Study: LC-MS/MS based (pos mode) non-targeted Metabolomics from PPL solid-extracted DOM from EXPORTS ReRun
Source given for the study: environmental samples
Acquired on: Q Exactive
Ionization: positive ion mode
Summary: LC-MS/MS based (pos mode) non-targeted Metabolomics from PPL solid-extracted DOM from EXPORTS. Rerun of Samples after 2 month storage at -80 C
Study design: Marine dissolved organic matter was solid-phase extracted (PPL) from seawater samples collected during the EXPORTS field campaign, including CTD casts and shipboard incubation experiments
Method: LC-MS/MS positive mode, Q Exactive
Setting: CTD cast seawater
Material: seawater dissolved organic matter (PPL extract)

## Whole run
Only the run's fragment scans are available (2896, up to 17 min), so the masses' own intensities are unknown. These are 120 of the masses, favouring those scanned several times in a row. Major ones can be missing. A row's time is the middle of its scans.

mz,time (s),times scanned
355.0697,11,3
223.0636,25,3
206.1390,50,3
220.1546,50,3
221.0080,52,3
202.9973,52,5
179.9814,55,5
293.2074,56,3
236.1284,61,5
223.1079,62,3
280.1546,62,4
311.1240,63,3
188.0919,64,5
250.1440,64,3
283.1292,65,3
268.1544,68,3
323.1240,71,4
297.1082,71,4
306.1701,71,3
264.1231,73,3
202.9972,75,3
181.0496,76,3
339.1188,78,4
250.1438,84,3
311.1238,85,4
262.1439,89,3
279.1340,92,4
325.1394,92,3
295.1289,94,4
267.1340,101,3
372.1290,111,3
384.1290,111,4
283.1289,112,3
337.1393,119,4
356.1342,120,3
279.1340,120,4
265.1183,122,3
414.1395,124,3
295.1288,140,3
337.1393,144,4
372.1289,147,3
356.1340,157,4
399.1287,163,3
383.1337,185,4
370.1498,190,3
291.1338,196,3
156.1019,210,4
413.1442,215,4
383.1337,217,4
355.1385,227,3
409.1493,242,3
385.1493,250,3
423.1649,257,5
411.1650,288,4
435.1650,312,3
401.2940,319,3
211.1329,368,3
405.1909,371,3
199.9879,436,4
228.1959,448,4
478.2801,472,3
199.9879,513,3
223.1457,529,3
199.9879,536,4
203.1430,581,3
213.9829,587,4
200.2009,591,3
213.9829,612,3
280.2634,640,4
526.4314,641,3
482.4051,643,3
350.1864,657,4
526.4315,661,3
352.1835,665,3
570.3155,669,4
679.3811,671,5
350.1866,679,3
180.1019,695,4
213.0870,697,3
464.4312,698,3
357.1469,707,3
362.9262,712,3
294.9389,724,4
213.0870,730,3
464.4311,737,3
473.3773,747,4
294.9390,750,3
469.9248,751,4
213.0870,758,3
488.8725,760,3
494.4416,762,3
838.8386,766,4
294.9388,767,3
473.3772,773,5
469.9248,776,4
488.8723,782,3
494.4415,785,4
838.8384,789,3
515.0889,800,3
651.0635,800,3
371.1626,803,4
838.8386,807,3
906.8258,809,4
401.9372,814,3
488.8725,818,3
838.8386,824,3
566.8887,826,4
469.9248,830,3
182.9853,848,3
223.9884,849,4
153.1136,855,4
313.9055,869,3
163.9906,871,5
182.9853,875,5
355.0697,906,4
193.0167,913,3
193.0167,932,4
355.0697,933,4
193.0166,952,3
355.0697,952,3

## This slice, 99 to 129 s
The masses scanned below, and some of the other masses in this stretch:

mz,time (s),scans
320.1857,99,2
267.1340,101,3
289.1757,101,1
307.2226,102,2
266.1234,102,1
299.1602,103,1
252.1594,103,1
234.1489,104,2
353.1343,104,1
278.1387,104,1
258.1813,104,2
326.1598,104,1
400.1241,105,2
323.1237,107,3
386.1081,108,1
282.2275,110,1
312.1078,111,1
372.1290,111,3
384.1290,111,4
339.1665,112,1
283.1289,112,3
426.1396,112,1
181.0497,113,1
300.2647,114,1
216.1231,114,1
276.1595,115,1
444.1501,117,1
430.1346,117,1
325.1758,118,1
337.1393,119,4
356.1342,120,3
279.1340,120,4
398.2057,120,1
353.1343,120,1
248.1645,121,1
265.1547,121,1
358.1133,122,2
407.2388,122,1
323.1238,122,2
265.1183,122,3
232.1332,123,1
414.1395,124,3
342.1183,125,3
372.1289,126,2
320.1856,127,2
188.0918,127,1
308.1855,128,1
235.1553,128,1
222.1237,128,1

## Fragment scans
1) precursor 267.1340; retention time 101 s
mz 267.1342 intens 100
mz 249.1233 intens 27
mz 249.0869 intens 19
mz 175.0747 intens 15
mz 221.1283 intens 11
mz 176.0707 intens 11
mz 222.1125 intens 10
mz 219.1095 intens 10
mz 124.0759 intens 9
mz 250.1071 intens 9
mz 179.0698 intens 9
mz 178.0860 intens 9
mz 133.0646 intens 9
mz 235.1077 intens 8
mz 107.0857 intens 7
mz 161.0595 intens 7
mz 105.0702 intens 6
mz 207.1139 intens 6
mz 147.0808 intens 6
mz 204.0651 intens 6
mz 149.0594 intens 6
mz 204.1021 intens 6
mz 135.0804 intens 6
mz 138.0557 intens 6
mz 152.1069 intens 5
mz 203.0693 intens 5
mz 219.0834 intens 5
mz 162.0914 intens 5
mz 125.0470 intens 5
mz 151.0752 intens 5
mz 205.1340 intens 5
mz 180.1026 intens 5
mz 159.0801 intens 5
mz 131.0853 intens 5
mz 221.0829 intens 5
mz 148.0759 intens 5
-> Ion formula probably C13H19N2O4+. Confidence 0.85.
Fragment ions:
- 267.1342 precursor
- 250.1071 C13H16NO4+
- 249.1233 C13H17N2O3+
- 235.1077 C12H15N2O3+
- 222.1125 C12H16NO3+
- 221.1283 C12H17N2O2+
- 207.1139 C11H15N2O2+
- 205.1340 C12H17N2O+
- 204.1021 C12H14NO2+
- 180.1026 C10H14NO2+
- 179.0698 C10H11O3+
- 178.0860 C10H12NO2+
- 176.0707 C10H10NO2+
- 162.0914 C10H12NO+
- 161.0595 C10H9O2+
- 159.0801 C11H11O+
- 152.1069 C9H14NO+
- 151.0752 C9H11O2+
- 149.0594 C9H9O2+
- 148.0759 C9H10NO+
- 147.0808 C10H11O+
- 138.0557 C7H8NO2+
- 135.0804 C9H11O+
- 133.0646 C9H9O+
- 131.0853 C10H11+
- 125.0470 C6H7NO2+•
- 124.0759 C7H10NO+
- 107.0857 C8H11+
- 105.0702 C8H9+

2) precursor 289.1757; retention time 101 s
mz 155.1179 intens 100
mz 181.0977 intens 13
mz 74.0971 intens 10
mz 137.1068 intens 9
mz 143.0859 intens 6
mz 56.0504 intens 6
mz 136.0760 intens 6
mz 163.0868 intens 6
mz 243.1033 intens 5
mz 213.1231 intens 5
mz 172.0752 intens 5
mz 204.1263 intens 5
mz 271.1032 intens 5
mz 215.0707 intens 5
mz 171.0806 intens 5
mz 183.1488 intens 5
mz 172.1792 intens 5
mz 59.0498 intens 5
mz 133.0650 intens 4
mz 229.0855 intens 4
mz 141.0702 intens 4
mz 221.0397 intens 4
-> Low-mass fragments fit 155.1179 C8H15N2O+. Ranked ion formulas (unconfirmed): C13H25N2O5+ 0.11.

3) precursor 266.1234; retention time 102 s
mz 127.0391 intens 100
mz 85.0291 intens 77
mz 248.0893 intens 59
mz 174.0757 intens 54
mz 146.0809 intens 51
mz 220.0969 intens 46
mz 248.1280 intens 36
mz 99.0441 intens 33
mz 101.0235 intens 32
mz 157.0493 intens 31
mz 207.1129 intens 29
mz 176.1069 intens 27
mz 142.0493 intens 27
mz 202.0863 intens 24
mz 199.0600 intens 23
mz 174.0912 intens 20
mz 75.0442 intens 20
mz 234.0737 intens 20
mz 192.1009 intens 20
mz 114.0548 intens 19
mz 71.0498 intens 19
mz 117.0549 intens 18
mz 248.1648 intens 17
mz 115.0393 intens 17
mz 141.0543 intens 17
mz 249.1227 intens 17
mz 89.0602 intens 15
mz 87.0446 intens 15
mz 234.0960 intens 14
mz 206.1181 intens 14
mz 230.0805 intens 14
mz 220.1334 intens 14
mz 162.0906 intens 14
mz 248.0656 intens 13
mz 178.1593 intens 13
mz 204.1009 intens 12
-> Ion formula probably C10H20NO7+. The call may need more than this one scan. Confidence 0.69.
Fragment ions:
- 199.0600 C9H11O5+
- 174.0757 C7H12NO4+
- 157.0493 C7H9O4+
- 141.0543 C7H9O3+
- 127.0391 C6H7O3+
- 117.0549 C5H9O3+
- 115.0393 C5H7O3+
- 101.0235 C4H5O3+
- 99.0441 C5H7O2+
- 89.0602 C4H9O2+
- 87.0446 C4H7O2+
- 85.0291 C4H5O2+
- 75.0442 C3H7O2+
- 71.0498 C4H7O+

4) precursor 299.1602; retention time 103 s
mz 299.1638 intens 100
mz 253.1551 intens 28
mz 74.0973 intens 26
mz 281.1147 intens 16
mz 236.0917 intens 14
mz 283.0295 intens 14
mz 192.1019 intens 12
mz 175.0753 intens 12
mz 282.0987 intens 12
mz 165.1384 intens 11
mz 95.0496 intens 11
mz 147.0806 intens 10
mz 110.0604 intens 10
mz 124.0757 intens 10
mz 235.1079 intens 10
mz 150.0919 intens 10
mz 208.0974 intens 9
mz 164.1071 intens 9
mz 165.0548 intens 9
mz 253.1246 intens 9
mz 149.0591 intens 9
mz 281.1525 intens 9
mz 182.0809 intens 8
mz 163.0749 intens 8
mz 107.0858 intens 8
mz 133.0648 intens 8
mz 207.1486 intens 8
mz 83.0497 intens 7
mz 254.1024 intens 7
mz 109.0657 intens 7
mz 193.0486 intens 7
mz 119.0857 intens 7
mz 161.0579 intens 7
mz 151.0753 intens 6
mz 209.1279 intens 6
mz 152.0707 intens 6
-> Mass differences fit C2H7N to 254.1024, CH2O2 to 253.1551, C3H9NO2 to 208.0974. Low-mass fragments fit 164.1071 C10H14NO+, 152.0707 C8H10NO2+, 150.0919 C9H12NO+, 133.0648 C9H9O+, 124.0757 C7H10NO+, 119.0857 C9H11+, 110.0604 C6H8NO+, 107.0858 C8H11+, 95.0496 C6H7O+, 83.0497 C5H7O+.

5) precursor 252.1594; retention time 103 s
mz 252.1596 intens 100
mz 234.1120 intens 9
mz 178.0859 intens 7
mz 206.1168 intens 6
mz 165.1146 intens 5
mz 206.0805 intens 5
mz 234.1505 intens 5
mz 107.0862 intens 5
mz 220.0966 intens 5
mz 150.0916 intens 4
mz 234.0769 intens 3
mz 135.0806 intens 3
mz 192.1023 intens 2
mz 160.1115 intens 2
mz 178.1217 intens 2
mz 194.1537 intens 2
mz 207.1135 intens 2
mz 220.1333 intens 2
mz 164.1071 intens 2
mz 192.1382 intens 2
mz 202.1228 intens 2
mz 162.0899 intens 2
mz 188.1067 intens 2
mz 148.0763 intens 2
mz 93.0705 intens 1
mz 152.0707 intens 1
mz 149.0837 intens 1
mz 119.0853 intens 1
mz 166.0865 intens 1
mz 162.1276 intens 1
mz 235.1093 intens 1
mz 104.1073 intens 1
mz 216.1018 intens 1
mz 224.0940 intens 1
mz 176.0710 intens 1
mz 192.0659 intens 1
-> Ion formula probably C14H22NO3+. Confidence 0.82.
Fragment ions:
- 252.1596 precursor
- 234.1505 C14H20NO2+
- 220.1333 C13H18NO2+
- 202.1228 C13H16NO+
- 194.1537 C12H20NO+
- 192.1382 C12H18NO+
- 192.1023 C11H14NO2+
- 188.1067 C12H14NO+
- 178.0859 C10H12NO2+
- 166.0865 C9H12NO2+
- 165.1146 C10H15NO+•
- 164.1071 C10H14NO+
- 162.1276 C11H16N+
- 152.0707 C8H10NO2+
- 150.0916 C9H12NO+
- 149.0837 C9H11NO+•
- 148.0763 C9H10NO+
- 135.0806 C9H11O+
- 119.0853 C9H11+
- 107.0862 C8H11+
- 104.1073 C5H14NO+
- 93.0705 C7H9+

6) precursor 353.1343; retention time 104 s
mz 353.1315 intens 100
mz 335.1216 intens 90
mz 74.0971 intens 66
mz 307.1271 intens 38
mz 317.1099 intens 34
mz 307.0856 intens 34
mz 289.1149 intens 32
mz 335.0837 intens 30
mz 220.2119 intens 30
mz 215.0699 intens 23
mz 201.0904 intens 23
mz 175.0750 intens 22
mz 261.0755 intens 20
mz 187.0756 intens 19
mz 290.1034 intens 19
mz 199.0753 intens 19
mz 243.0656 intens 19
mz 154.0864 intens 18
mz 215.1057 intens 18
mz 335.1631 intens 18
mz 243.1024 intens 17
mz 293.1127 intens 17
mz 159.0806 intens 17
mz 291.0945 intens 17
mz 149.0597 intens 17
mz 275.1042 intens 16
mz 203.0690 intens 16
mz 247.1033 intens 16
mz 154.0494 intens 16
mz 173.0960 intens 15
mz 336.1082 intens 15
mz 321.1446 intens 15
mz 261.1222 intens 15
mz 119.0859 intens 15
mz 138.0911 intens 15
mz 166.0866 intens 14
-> Mass differences fit NH3 to 336.1082. Low-mass fragments fit 159.0806 C11H11O+, 154.0864 C8H12NO2+, 119.0859 C9H11+, 74.0971 C4H12N+.

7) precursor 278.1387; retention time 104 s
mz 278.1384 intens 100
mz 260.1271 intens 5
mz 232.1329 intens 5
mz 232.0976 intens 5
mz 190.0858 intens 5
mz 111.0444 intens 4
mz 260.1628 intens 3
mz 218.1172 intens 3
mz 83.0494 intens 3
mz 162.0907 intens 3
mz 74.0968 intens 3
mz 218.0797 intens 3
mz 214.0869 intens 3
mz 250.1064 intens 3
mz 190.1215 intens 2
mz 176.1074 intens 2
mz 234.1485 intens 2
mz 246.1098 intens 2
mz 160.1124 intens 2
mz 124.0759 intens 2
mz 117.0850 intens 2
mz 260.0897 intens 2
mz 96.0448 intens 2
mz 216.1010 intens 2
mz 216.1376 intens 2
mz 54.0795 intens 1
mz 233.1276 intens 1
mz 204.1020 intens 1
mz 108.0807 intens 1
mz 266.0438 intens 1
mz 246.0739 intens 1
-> Ion C15H20NO4+, likely [M+H]+ of C15H19NO4; structure open. Confidence 0.80.
Fragment ions:
- 278.1384 precursor
- 232.1329 C14H18NO2+
- 232.0976 C13H14NO3+
- 218.1172 C13H16NO2+
- 214.0869 C13H12NO2+
- 204.1020 C12H14NO2+
- 190.0858 C11H12NO2+
- 176.1074 C11H14NO+
- 160.1124 C11H14N+
- 124.0759 C7H10NO+
- 111.0444 C6H7O2+
- 108.0807 C7H10N+
- 96.0448 C5H6NO+
- 83.0494 C5H7O+
- 74.0968 C4H12N+

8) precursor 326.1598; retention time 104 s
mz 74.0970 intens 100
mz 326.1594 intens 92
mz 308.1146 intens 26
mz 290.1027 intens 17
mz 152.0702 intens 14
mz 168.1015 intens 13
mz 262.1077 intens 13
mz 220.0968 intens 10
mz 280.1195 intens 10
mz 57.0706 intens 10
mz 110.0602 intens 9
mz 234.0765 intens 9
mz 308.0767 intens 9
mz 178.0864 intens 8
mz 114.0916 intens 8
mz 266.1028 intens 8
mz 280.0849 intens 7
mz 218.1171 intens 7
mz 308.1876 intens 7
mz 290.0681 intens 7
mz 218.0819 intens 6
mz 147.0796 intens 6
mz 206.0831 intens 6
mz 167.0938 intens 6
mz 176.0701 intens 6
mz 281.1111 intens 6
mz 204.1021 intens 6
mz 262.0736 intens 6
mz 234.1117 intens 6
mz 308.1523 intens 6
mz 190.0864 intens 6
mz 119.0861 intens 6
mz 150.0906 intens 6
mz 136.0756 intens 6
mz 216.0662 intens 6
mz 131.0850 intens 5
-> Ion formula probably C16H24NO6+. The call may need more than this one scan. Confidence 0.80.
Fragment ions:
- 326.1594 precursor
- 280.1195 C14H18NO5+
- 266.1028 C13H16NO5+
- 262.1077 C14H16NO4+
- 220.0968 C12H14NO3+
- 204.1021 C12H14NO2+
- 190.0864 C11H12NO2+
- 178.0864 C10H12NO2+
- 176.0701 C10H10NO2+
- 168.1015 C9H14NO2+
- 152.0702 C8H10NO2+
- 136.0756 C8H10NO+
- 131.0850 C10H11+
- 119.0861 C9H11+
- 114.0916 C6H12NO+
- 110.0602 C6H8NO+
- 74.0970 C4H12N+
- 57.0706 C4H9+

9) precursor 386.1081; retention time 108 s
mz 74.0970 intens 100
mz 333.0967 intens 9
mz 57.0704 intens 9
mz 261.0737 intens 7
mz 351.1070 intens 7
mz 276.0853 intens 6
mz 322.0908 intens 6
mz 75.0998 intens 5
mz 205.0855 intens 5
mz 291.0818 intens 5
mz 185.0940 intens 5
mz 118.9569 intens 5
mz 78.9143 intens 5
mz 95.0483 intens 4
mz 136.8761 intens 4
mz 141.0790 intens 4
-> Low-mass fragments fit 74.0970 C4H12N+, 57.0704 C4H9+.

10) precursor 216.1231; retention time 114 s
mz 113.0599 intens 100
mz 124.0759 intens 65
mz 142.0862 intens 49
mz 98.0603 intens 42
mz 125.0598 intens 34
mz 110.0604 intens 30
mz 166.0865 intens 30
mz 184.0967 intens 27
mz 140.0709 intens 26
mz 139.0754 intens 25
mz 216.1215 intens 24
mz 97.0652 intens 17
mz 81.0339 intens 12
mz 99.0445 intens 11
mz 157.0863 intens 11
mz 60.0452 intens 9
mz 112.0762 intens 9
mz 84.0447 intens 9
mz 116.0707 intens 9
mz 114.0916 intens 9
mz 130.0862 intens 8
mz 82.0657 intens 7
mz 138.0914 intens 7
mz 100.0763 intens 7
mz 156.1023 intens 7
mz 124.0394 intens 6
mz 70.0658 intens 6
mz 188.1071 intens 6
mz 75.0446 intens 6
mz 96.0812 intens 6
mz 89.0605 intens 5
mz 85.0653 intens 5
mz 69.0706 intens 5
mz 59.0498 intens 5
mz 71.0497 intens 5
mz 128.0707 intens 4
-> Composition C10H18NO4+; not identified further. Confidence 1.00.
Fragment ions:
- 216.1215 precursor
- 184.0967 C9H14NO3+
- 166.0865 C9H12NO2+
- 157.0863 C8H13O3+
- 156.1023 C8H14NO2+
- 142.0862 C7H12NO2+
- 140.0709 C7H10NO2+
- 139.0754 C8H11O2+
- 138.0914 C8H12NO+
- 130.0862 C6H12NO2+
- 128.0707 C6H10NO2+
- 125.0598 C7H9O2+
- 124.0759 C7H10NO+
- 116.0707 C5H10NO2+
- 114.0916 C6H12NO+
- 113.0599 C6H9O2+
- 112.0762 C6H10NO+
- 110.0604 C6H8NO+
- 100.0763 C5H10NO+
- 99.0445 C5H7O2+
- 98.0603 C5H8NO+
- 97.0652 C6H9O+
- 96.0812 C6H10N+
- 89.0605 C4H9O2+
- 85.0653 C5H9O+
- 84.0447 C4H6NO+
- 82.0657 C5H8N+
- 81.0339 C5H5O+
- 75.0446 C3H7O2+
- 71.0497 C4H7O+
- 70.0658 C4H8N+
- 69.0706 C5H9+
- 60.0452 C2H6NO+
- 59.0498 C3H7O+

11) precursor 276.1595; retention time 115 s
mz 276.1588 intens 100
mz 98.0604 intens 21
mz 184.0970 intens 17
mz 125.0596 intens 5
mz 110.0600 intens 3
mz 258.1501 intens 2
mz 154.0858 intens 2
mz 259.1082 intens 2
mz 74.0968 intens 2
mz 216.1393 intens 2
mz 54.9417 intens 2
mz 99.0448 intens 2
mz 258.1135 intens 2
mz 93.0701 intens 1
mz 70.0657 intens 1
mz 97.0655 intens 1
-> Composition C16H22NO3+; not identified further. Confidence 0.99.
Fragment ions:
- 276.1588 precursor
- 258.1501 C16H20NO2+
- 216.1393 C14H18NO+
- 184.0970 C9H14NO3+
- 154.0858 C8H12NO2+
- 125.0596 C7H9O2+
- 110.0600 C6H8NO+
- 99.0448 C5H7O2+
- 98.0604 C5H8NO+
- 97.0655 C6H9O+
- 93.0701 C7H9+
- 74.0968 C4H12N+
- 70.0657 C4H8N+

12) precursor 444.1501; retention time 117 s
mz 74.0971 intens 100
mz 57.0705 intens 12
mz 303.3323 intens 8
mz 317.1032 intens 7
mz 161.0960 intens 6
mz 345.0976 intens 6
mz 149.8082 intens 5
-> Formula only (level 4): ion C19H26NO11+; adduct uncertain.
Fragment ions:
- 345.0976 C18H17O7+
- 317.1032 C17H17O6+
- 161.0960 C11H13O+
- 57.0705 C4H9+

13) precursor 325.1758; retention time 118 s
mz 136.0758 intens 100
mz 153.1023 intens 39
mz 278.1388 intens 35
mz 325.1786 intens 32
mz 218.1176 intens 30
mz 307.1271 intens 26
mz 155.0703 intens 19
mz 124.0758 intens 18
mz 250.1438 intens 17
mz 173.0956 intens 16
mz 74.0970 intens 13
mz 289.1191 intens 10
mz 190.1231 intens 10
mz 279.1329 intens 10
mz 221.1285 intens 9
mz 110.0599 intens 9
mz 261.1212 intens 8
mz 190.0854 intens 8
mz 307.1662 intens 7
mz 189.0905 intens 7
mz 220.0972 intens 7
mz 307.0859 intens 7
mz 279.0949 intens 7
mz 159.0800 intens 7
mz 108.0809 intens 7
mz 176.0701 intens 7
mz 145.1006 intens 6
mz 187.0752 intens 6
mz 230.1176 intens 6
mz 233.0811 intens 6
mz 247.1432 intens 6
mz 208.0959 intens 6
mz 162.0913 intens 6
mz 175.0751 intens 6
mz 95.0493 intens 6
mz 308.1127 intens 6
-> Ion formula probably C16H25N2O5+. Confidence 0.60.
Fragment ions:
- 325.1786 precursor
- 307.1662 C16H23N2O4+
- 278.1388 C15H20NO4+
- 250.1438 C14H20NO3+
- 233.0811 C13H13O4+
- 230.1176 C14H16NO2+
- 221.1285 C12H17N2O2+
- 220.0972 C12H14NO3+
- 218.1176 C13H16NO2+
- 190.1231 C12H16NO+
- 175.0751 C11H11O2+
- 173.0956 C12H13O+
- 162.0913 C10H12NO+
- 159.0800 C11H11O+
- 155.0703 C8H11O3+
- 153.1023 C8H13N2O+
- 145.1006 C11H13+
- 136.0758 C8H10NO+
- 124.0758 C7H10NO+
- 110.0599 C6H8NO+
- 108.0809 C7H10N+
- 95.0493 C6H7O+
- 74.0970 C4H12N+

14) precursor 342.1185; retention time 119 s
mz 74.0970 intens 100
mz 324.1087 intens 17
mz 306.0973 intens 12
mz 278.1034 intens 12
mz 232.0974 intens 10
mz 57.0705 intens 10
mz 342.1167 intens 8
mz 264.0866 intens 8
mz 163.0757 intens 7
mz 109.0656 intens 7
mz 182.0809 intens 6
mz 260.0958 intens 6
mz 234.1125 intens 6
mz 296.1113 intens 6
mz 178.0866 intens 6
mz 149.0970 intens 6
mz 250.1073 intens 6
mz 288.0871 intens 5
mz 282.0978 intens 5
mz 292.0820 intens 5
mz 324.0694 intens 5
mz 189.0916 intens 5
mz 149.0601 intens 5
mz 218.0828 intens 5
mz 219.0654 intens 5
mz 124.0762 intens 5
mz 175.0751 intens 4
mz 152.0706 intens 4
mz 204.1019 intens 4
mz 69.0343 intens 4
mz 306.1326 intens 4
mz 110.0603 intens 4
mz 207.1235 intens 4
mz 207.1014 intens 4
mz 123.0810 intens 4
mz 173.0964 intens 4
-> Ion C15H20NO8+, likely [M+H]+ of C15H19NO8; structure open. Confidence 0.87.
Fragment ions:
- 342.1167 precursor
- 324.1087 C15H18NO7+
- 306.0973 C15H16NO6+
- 292.0820 C14H14NO6+
- 288.0871 C15H14NO5+
- 282.0978 C13H16NO6+
- 278.1034 C14H16NO5+
- 264.0866 C13H14NO5+
- 250.1073 C13H16NO4+
- 234.1125 C13H16NO3+
- 232.0974 C13H14NO3+
- 219.0654 C12H11O4+
- 204.1019 C12H14NO2+
- 189.0916 C12H13O2+
- 182.0809 C9H12NO3+
- 178.0866 C10H12NO2+
- 175.0751 C11H11O2+
- 163.0757 C10H11O2+
- 152.0706 C8H10NO2+
- 149.0970 C10H13O+
- 149.0601 C9H9O2+
- 124.0762 C7H10NO+
- 109.0656 C7H9O+
- 74.0970 C4H12N+
- 69.0343 C4H5O+
- 57.0705 C4H9+

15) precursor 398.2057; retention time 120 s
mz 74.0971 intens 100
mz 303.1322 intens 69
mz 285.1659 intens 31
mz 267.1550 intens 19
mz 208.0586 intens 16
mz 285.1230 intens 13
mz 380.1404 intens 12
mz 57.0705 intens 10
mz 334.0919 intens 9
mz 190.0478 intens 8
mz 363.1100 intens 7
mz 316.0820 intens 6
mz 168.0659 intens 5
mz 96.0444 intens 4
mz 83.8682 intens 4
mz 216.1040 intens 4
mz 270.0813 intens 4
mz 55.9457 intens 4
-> Low-mass fragments fit 74.0971 C4H12N+, 57.0705 C4H9+.

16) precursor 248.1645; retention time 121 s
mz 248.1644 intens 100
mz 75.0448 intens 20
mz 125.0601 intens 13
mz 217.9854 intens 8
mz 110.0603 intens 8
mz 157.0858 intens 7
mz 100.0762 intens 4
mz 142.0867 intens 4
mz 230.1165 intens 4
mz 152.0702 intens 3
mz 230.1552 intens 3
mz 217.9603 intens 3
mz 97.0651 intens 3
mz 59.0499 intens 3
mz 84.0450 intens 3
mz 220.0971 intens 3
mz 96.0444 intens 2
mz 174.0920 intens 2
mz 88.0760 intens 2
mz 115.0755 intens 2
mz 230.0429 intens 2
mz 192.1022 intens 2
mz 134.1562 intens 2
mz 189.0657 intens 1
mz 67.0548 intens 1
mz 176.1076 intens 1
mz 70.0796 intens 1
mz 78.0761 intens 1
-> Composition C15H22NO2+; not identified further. Confidence 0.95.
Fragment ions:
- 248.1644 precursor
- 230.1552 C15H20NO+
- 192.1022 C11H14NO2+
- 176.1076 C11H14NO+
- 174.0920 C11H12NO+
- 152.0702 C8H10NO2+
- 142.0867 C7H12NO2+
- 125.0601 C7H9O2+
- 115.0755 C6H11O2+
- 110.0603 C6H8NO+
- 100.0762 C5H10NO+
- 97.0651 C6H9O+
- 96.0444 C5H6NO+
- 88.0760 C4H10NO+
- 84.0450 C4H6NO+
- 75.0448 C3H7O2+
- 67.0548 C5H7+
- 59.0499 C3H7O+

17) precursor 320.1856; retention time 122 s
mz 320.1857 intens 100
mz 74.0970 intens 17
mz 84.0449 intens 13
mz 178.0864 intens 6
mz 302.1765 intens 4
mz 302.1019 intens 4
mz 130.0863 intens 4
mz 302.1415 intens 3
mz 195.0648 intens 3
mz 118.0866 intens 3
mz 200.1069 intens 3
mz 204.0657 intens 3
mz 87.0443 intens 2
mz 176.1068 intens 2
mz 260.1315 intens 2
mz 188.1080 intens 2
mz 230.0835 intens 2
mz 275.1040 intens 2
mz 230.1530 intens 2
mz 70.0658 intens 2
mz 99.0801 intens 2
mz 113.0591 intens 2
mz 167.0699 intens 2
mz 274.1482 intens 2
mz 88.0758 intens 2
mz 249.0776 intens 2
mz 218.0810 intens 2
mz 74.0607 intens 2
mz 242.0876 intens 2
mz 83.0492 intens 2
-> Composition C18H26NO4+; not identified further. Confidence 0.97.
Fragment ions:
- 320.1857 precursor
- 302.1765 C18H24NO3+
- 218.0810 C12H12NO3+
- 204.0657 C11H10NO3+
- 200.1069 C13H14NO+
- 195.0648 C10H11O4+
- 188.1080 C12H14NO+
- 178.0864 C10H12NO2+
- 176.1068 C11H14NO+
- 167.0699 C9H11O3+
- 130.0863 C6H12NO2+
- 118.0866 C5H12NO2+
- 113.0591 C6H9O2+
- 99.0801 C6H11O+
- 88.0758 C4H10NO+
- 87.0443 C4H7O2+
- 84.0449 C4H6NO+
- 83.0492 C5H7O+
- 74.0970 C4H12N+
- 74.0607 C3H8NO+
- 70.0658 C4H8N+

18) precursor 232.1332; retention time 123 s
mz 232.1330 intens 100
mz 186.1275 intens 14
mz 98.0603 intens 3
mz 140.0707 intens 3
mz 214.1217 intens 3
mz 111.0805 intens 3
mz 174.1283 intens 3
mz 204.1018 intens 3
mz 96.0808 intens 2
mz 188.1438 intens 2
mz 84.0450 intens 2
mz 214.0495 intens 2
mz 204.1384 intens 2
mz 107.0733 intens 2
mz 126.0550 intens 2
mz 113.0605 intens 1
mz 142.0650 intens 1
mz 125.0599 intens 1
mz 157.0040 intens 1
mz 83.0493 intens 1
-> Composition C14H18NO2+; not identified further. Confidence 1.00.
Fragment ions:
- 232.1330 precursor
- 204.1384 C13H18NO+
- 204.1018 C12H14NO2+
- 188.1438 C13H18N+
- 186.1275 C13H16N+
- 174.1283 C12H16N+
- 142.0650 C10H8N+
- 140.0707 C7H10NO2+
- 126.0550 C6H8NO2+
- 125.0599 C7H9O2+
- 113.0605 C6H9O2+
- 111.0805 C7H11O+
- 107.0733 C7H9N+•
- 98.0603 C5H8NO+
- 96.0808 C6H10N+
- 84.0450 C4H6NO+
- 83.0493 C5H7O+

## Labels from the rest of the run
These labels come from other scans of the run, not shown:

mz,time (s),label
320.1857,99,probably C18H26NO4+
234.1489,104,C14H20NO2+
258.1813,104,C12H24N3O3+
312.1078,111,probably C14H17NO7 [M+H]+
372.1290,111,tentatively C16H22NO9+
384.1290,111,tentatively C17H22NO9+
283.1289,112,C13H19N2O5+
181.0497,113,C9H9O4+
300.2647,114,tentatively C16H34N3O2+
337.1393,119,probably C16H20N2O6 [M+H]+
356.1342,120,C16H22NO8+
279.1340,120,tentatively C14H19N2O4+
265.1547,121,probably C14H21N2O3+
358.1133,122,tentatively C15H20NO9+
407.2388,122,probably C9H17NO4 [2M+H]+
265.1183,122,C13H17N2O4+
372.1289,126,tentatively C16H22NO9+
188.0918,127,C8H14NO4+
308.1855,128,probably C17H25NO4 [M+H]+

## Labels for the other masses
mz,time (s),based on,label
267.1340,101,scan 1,tentatively C13H19N2O4+
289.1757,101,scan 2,unassigned
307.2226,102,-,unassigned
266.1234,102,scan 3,tentatively C10H20NO7+
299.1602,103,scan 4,unassigned
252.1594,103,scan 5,tentatively C14H22NO3+
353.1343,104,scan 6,unassigned
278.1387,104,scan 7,probably C15H19NO4 [M+H]+
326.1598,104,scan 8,tentatively C16H24NO6+
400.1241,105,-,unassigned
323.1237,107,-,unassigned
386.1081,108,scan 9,unassigned
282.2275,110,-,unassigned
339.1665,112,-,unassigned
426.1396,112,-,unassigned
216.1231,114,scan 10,C10H18NO4+
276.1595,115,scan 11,C16H22NO3+
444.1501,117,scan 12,C19H26NO11+
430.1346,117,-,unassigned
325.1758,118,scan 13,tentatively C16H25N2O5+
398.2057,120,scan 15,unassigned
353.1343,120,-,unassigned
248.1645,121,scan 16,C15H22NO2+
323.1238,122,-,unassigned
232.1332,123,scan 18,C14H18NO2+
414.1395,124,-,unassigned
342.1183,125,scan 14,probably C15H19NO8 [M+H]+
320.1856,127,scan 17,C18H26NO4+
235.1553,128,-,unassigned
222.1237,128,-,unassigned